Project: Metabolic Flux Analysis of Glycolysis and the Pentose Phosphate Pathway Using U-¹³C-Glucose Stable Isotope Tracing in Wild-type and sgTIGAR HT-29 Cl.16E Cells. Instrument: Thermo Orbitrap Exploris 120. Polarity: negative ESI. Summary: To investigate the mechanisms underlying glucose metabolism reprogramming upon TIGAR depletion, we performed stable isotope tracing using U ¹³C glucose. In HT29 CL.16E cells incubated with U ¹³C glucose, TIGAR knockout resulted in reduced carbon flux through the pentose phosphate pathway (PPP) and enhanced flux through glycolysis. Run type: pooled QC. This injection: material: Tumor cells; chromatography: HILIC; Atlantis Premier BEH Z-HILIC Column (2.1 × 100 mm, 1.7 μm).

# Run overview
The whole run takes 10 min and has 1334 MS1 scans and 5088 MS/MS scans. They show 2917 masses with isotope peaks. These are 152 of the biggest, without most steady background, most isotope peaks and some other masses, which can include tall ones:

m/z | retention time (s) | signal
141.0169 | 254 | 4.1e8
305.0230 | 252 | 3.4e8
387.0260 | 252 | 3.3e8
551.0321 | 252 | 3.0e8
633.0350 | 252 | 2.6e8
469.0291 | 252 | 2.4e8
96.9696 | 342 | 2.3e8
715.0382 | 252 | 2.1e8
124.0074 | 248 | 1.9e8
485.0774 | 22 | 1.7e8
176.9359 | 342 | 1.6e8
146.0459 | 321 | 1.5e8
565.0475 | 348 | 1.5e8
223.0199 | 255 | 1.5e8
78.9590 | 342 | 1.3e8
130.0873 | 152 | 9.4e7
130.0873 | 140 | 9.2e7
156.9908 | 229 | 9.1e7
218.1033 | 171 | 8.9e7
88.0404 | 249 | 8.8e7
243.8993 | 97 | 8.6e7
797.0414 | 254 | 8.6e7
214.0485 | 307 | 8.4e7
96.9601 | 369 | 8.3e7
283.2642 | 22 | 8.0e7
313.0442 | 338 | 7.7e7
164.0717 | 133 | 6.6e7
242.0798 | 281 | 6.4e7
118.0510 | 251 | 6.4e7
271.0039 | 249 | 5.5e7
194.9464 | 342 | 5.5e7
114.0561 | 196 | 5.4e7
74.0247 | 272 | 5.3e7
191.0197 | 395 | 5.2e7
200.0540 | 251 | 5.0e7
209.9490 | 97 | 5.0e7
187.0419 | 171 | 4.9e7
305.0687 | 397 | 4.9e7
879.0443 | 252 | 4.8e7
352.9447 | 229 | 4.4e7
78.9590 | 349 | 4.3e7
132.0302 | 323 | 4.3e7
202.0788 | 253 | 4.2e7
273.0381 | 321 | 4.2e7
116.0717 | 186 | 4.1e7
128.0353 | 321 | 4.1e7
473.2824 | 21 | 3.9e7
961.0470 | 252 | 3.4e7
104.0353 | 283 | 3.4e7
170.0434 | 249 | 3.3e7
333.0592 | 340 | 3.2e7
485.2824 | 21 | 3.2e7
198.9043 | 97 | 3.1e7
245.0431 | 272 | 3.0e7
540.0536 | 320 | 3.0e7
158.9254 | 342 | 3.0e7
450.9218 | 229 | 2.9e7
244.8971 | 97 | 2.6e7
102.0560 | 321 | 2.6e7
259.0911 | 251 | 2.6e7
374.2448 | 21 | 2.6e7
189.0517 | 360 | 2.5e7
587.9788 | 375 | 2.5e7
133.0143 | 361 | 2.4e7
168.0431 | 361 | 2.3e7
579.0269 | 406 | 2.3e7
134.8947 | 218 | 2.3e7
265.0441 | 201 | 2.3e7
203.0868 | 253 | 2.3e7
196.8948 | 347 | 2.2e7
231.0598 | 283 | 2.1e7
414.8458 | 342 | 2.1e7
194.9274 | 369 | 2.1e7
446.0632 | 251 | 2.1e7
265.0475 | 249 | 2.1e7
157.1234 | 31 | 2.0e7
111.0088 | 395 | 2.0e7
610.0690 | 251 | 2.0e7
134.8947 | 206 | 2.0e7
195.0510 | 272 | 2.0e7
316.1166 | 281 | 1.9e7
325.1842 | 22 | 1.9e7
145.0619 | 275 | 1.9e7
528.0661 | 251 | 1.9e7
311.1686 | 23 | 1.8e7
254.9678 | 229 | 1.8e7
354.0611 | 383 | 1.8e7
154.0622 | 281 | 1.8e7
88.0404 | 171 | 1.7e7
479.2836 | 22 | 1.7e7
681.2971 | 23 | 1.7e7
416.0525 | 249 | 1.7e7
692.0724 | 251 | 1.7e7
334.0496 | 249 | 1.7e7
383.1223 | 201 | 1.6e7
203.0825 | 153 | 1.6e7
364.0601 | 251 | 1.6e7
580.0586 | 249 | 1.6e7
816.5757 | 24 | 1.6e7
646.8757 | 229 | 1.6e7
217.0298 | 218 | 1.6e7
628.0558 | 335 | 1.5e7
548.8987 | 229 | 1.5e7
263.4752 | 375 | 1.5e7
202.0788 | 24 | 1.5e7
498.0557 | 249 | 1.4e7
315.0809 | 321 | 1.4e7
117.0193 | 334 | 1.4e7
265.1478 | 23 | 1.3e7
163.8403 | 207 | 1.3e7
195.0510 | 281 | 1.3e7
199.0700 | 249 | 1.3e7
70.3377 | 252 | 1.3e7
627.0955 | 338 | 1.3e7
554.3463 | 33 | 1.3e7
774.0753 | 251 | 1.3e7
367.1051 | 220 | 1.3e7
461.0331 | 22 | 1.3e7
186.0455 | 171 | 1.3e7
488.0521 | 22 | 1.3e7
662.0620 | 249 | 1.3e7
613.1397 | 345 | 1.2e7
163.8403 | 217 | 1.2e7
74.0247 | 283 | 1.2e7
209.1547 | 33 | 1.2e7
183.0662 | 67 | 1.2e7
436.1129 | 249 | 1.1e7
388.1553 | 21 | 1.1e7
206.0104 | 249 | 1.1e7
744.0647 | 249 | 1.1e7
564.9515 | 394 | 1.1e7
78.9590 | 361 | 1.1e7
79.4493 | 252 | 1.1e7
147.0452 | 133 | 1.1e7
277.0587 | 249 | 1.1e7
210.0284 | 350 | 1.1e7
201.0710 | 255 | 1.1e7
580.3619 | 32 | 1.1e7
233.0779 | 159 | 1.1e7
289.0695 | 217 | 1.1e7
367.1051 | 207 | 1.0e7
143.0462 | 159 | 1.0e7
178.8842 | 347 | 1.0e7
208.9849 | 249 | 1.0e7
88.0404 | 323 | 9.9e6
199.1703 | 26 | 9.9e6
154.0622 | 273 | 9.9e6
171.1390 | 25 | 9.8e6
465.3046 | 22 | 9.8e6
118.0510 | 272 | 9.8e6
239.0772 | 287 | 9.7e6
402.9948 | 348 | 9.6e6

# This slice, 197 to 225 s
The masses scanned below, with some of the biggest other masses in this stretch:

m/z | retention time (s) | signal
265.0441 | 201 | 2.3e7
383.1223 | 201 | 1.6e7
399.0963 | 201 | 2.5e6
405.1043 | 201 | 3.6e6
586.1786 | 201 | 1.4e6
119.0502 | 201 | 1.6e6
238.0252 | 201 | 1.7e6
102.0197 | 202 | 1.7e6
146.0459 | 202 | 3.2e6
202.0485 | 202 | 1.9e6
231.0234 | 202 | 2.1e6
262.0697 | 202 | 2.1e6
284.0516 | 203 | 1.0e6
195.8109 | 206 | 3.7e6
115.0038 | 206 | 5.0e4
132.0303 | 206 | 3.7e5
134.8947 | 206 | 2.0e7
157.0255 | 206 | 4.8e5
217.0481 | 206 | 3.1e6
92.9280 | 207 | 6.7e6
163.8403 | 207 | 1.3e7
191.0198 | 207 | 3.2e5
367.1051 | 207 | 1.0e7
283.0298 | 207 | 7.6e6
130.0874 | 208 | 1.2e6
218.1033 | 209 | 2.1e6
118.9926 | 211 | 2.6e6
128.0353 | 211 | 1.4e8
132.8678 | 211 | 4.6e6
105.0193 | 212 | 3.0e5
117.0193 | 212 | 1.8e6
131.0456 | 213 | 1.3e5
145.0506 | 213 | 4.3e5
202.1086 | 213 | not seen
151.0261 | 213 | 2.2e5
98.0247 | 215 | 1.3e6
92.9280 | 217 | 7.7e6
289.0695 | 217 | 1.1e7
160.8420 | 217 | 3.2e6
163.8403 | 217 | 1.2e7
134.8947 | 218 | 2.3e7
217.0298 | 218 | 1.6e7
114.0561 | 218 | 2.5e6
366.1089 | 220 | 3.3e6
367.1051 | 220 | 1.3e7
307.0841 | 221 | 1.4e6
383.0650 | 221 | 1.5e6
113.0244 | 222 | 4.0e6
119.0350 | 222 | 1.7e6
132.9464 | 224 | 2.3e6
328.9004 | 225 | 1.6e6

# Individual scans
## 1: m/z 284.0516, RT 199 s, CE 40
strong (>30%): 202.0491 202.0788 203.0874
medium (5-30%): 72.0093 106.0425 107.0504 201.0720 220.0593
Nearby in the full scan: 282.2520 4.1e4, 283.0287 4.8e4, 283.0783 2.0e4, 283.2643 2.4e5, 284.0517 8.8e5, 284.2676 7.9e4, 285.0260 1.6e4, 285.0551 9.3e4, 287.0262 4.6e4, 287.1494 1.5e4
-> Fragments with one fitting formula: 72.0093 C2H2NO2-.

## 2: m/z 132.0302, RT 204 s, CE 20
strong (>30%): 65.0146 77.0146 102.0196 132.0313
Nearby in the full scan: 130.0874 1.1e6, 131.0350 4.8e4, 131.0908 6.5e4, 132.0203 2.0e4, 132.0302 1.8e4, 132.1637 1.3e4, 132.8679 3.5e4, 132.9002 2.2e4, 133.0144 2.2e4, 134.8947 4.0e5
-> Composition C4H6NO4-; not identified further. The spectrum may be mixed.

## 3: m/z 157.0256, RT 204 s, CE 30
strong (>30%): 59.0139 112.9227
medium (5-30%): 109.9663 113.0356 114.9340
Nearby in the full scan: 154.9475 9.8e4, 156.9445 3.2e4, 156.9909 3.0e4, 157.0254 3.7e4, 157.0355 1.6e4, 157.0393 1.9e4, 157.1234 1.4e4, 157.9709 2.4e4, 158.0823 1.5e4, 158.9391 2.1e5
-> Composition C5H5N2O4-; not identified further. (p = 0.97).
Peak assignments:
m/z 59.0139 C2H3O2-
m/z 113.0356 C4H5N2O2-

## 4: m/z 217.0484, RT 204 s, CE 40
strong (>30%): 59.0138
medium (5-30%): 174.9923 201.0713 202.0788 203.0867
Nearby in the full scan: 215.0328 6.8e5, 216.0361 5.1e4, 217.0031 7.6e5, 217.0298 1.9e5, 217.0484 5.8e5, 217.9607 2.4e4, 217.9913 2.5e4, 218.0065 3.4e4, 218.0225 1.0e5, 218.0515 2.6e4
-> [M+Cl]- of C6H14O6; a weak lead is Mannitol, OCC(O)C(O)C(O)C(O)CO or something close to it. (p = 0.55) The spectrum may be mixed.
Chance of each structure for C6H14O6 [M+Cl]-:
Mannitol, OCC(O)C(O)C(O)C(O)CO: 15%
none of these: 85%
Peak assignments:
m/z 59.0138 C2H3O2-

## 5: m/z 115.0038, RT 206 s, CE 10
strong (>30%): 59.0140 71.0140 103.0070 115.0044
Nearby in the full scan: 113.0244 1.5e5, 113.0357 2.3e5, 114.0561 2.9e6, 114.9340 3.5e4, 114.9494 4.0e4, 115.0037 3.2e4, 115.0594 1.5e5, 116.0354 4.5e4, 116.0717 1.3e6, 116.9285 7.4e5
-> Composition C4H3O4-; not identified further. (p = 1.00).
Peak assignments:
m/z 59.0140 C2H3O2-
m/z 71.0140 C3H3O2-
m/z 115.0044 C4H3O4- (precursor)

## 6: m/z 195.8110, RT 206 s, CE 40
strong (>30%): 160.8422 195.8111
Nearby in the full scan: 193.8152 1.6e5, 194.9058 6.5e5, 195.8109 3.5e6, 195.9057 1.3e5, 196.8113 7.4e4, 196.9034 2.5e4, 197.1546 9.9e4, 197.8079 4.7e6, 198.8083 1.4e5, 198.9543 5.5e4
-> Reads as inorganic or metal-containing ion. A better scan would help confirm this. (p = 0.78)

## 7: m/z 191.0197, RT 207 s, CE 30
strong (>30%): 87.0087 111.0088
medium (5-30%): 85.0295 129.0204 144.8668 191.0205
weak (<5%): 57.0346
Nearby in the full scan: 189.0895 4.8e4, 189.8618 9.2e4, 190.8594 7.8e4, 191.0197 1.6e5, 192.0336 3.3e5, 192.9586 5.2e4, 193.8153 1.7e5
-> Neutral formula C6H8O7 ([M-H]-); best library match Citric acid, SMILES O=C(O)CC(O)(CC(=O)O)C(=O)O. (Organic acids and derivatives / Carboxylic acids and derivatives).
Peak assignments:
m/z 57.0346 C3H5O-
m/z 85.0295 C4H5O2-
m/z 87.0087 C3H3O3-
m/z 111.0088 C5H3O3-
m/z 191.0205 C6H7O7- (precursor)

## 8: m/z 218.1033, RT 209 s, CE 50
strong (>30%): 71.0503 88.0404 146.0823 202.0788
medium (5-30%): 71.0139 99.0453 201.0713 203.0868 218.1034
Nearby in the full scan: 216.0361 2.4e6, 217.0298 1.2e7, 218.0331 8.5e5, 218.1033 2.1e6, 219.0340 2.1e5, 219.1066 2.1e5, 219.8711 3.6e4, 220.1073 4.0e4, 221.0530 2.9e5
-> [M-H]- of pantothenic acid (C9H17NO5); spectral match. CC(C)(CO)C(O)C(=O)NCCC(=O)O. Class: Organic oxygen compounds > Organooxygen compounds.
Peak assignments:
m/z 71.0139 C3H3O2-
m/z 71.0503 C4H7O- (*C(C)(C)CO)
m/z 88.0404 C3H6NO2-
m/z 99.0453 C5H7O2-
m/z 146.0823 C6H12NO3- (*NC(=O)C(O)C(C)(C)CO)
m/z 218.1034 C9H16NO5- (precursor)

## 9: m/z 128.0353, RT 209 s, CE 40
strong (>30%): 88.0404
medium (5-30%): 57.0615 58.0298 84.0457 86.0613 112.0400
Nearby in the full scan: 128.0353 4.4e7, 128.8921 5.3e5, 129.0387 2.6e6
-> Tentative composition C5H6NO3-. (p = 0.51).
Peak assignments:
m/z 58.0298 C2H4NO-
m/z 84.0457 C4H6NO-

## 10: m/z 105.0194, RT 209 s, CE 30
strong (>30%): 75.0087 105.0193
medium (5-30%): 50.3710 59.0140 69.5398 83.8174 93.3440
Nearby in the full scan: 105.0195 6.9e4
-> Composition C3H5O4-; not identified further. (p = 0.99). Likely class: Organooxygen compounds.
Peak assignments:
m/z 59.0140 C2H3O2-
m/z 75.0087 C2H3O3-
m/z 105.0193 C3H5O4- (precursor)

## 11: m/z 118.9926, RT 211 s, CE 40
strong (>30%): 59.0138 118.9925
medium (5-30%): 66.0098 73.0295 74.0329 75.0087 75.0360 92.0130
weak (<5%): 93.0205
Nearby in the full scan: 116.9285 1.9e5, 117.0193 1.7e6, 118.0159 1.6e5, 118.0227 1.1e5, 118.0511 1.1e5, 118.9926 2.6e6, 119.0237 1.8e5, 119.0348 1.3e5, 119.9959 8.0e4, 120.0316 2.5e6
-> Fragments with one fitting formula: 59.0138 C2H3O2-.

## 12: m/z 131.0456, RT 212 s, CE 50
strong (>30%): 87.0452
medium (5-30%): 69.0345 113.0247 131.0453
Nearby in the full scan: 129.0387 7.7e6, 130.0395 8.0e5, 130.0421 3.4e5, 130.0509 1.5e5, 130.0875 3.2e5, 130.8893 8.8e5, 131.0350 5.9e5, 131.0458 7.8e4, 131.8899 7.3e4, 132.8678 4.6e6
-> Fragments with one fitting formula: 87.0452 C4H7O2-. The spectrum may be mixed.

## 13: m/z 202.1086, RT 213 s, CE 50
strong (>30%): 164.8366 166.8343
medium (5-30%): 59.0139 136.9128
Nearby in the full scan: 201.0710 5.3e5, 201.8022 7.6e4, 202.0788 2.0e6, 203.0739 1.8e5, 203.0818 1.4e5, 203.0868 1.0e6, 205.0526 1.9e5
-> Tentative composition C9H16NO4-.

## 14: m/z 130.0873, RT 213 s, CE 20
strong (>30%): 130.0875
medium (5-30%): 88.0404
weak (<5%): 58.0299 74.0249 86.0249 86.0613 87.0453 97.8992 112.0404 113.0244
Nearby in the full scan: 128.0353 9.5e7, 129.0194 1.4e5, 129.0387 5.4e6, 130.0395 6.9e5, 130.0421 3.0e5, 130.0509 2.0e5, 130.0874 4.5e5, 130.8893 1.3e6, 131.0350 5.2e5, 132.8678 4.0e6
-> C6H12NO2-; most likely C6H13NO2 as [M-H]-. No structure assigned. (p = 0.95).
Peak assignments:
m/z 58.0299 C2H4NO-
m/z 74.0249 C2H4NO2-
m/z 86.0249 C3H4NO2-
m/z 86.0613 C4H8NO-
m/z 87.0453 C4H7O2-
m/z 88.0404 C3H6NO2-
m/z 130.0875 C6H12NO2- (precursor)

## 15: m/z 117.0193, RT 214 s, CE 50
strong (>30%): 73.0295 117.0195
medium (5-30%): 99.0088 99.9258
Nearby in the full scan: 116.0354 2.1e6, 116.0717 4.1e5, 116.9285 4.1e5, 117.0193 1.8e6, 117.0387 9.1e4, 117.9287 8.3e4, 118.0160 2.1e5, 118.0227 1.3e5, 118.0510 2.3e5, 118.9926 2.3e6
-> Composition C4H5O4-; not identified further. (p = 1.00).
Peak assignments:
m/z 73.0295 C3H5O2-
m/z 99.0088 C4H3O3-
m/z 117.0195 C4H5O4- (precursor)

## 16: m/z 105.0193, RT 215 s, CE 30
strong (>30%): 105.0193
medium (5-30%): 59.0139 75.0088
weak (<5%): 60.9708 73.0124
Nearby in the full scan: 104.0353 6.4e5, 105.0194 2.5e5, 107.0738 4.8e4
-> Composition C3H5O4-; not identified further. (p = 1.00). Likely class: Organooxygen compounds.
Peak assignments:
m/z 59.0139 C2H3O2-
m/z 75.0088 C2H3O3-
m/z 105.0193 C3H5O4- (precursor)

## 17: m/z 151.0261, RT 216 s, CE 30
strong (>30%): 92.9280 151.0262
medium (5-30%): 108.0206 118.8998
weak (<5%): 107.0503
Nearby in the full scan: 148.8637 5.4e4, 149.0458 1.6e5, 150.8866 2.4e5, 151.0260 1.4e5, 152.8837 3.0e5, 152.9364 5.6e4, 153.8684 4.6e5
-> Tentative composition C5H3N4O2-. The spectrum may be mixed.

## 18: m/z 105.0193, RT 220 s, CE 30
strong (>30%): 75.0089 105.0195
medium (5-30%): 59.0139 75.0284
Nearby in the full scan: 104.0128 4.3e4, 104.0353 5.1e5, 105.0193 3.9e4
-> Composition C3H5O4-; not identified further. (p = 1.00).
Peak assignments:
m/z 59.0139 C2H3O2-
m/z 75.0089 C2H3O3-
m/z 105.0195 C3H5O4- (precursor)

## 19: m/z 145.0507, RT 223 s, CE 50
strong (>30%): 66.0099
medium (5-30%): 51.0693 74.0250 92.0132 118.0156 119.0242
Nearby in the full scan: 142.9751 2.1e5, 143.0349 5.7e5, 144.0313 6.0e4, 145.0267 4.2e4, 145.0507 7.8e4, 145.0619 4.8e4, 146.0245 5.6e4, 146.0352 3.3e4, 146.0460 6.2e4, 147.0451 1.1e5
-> Tentative composition C6H9O4-. The spectrum may be mixed.

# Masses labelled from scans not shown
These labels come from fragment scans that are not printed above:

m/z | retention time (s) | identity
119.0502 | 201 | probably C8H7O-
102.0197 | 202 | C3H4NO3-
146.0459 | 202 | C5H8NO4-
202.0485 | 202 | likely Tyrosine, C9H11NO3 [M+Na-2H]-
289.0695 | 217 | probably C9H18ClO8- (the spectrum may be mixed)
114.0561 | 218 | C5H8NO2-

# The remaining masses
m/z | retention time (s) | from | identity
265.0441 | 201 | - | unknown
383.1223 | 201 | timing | probably [2M+Na-2H]- of the molecule that gives 202.0485 (likely Tyrosine)
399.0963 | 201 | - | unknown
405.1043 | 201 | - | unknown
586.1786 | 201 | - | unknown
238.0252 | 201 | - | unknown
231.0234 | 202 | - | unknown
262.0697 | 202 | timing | probably [M-H+CH3COONa]- of the molecule that gives 202.0485 (likely Tyrosine)
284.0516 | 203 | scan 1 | unknown
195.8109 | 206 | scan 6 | probably an inorganic or metal-containing ion
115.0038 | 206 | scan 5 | C4H3O4-
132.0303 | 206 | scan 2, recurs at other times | probably C4H6NO4- (the spectrum may be mixed) (perhaps background, or a peak's tail)
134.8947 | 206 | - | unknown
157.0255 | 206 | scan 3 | C5H5N2O4-
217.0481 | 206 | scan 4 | tentatively Mannitol or an isomer, C6H14O6 [M+Cl]- (the spectrum may be mixed)
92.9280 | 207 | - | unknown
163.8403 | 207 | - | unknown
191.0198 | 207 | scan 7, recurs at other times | putatively Citric acid, C6H8O7 [M-H]- (perhaps background, or a peak's tail)
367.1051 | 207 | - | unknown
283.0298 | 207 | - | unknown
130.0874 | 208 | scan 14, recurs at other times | probably C6H13NO2 [M-H]- (perhaps background, or a peak's tail)
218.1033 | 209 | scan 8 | putatively pantothenic acid, C9H17NO5 [M-H]-
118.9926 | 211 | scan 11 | unknown
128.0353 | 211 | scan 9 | tentatively C5H6NO3-
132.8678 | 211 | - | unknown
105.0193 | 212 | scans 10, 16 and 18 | C3H5O4-
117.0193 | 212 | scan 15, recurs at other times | C4H5O4- (perhaps background, or a peak's tail)
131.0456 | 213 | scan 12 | unknown
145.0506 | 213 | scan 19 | tentatively C6H9O4- (the spectrum may be mixed)
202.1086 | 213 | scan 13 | tentatively C9H16NO4- (not in the survey scan, so doubtful)
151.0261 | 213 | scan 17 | tentatively C5H3N4O2- (the spectrum may be mixed)
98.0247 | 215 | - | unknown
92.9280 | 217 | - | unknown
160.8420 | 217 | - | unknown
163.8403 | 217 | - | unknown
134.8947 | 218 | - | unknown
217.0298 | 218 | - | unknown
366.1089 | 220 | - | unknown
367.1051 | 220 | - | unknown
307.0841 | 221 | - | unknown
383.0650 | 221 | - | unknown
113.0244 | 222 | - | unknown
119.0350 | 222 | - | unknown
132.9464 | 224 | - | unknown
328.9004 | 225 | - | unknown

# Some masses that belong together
- At 202 s, 3 masses probably come from one molecule, likely Tyrosine (C9H11NO3): 202.0485 [M+Na-2H]-, 262.0697 [M-H+CH3COONa]- and 383.1223 [2M+Na-2H]-.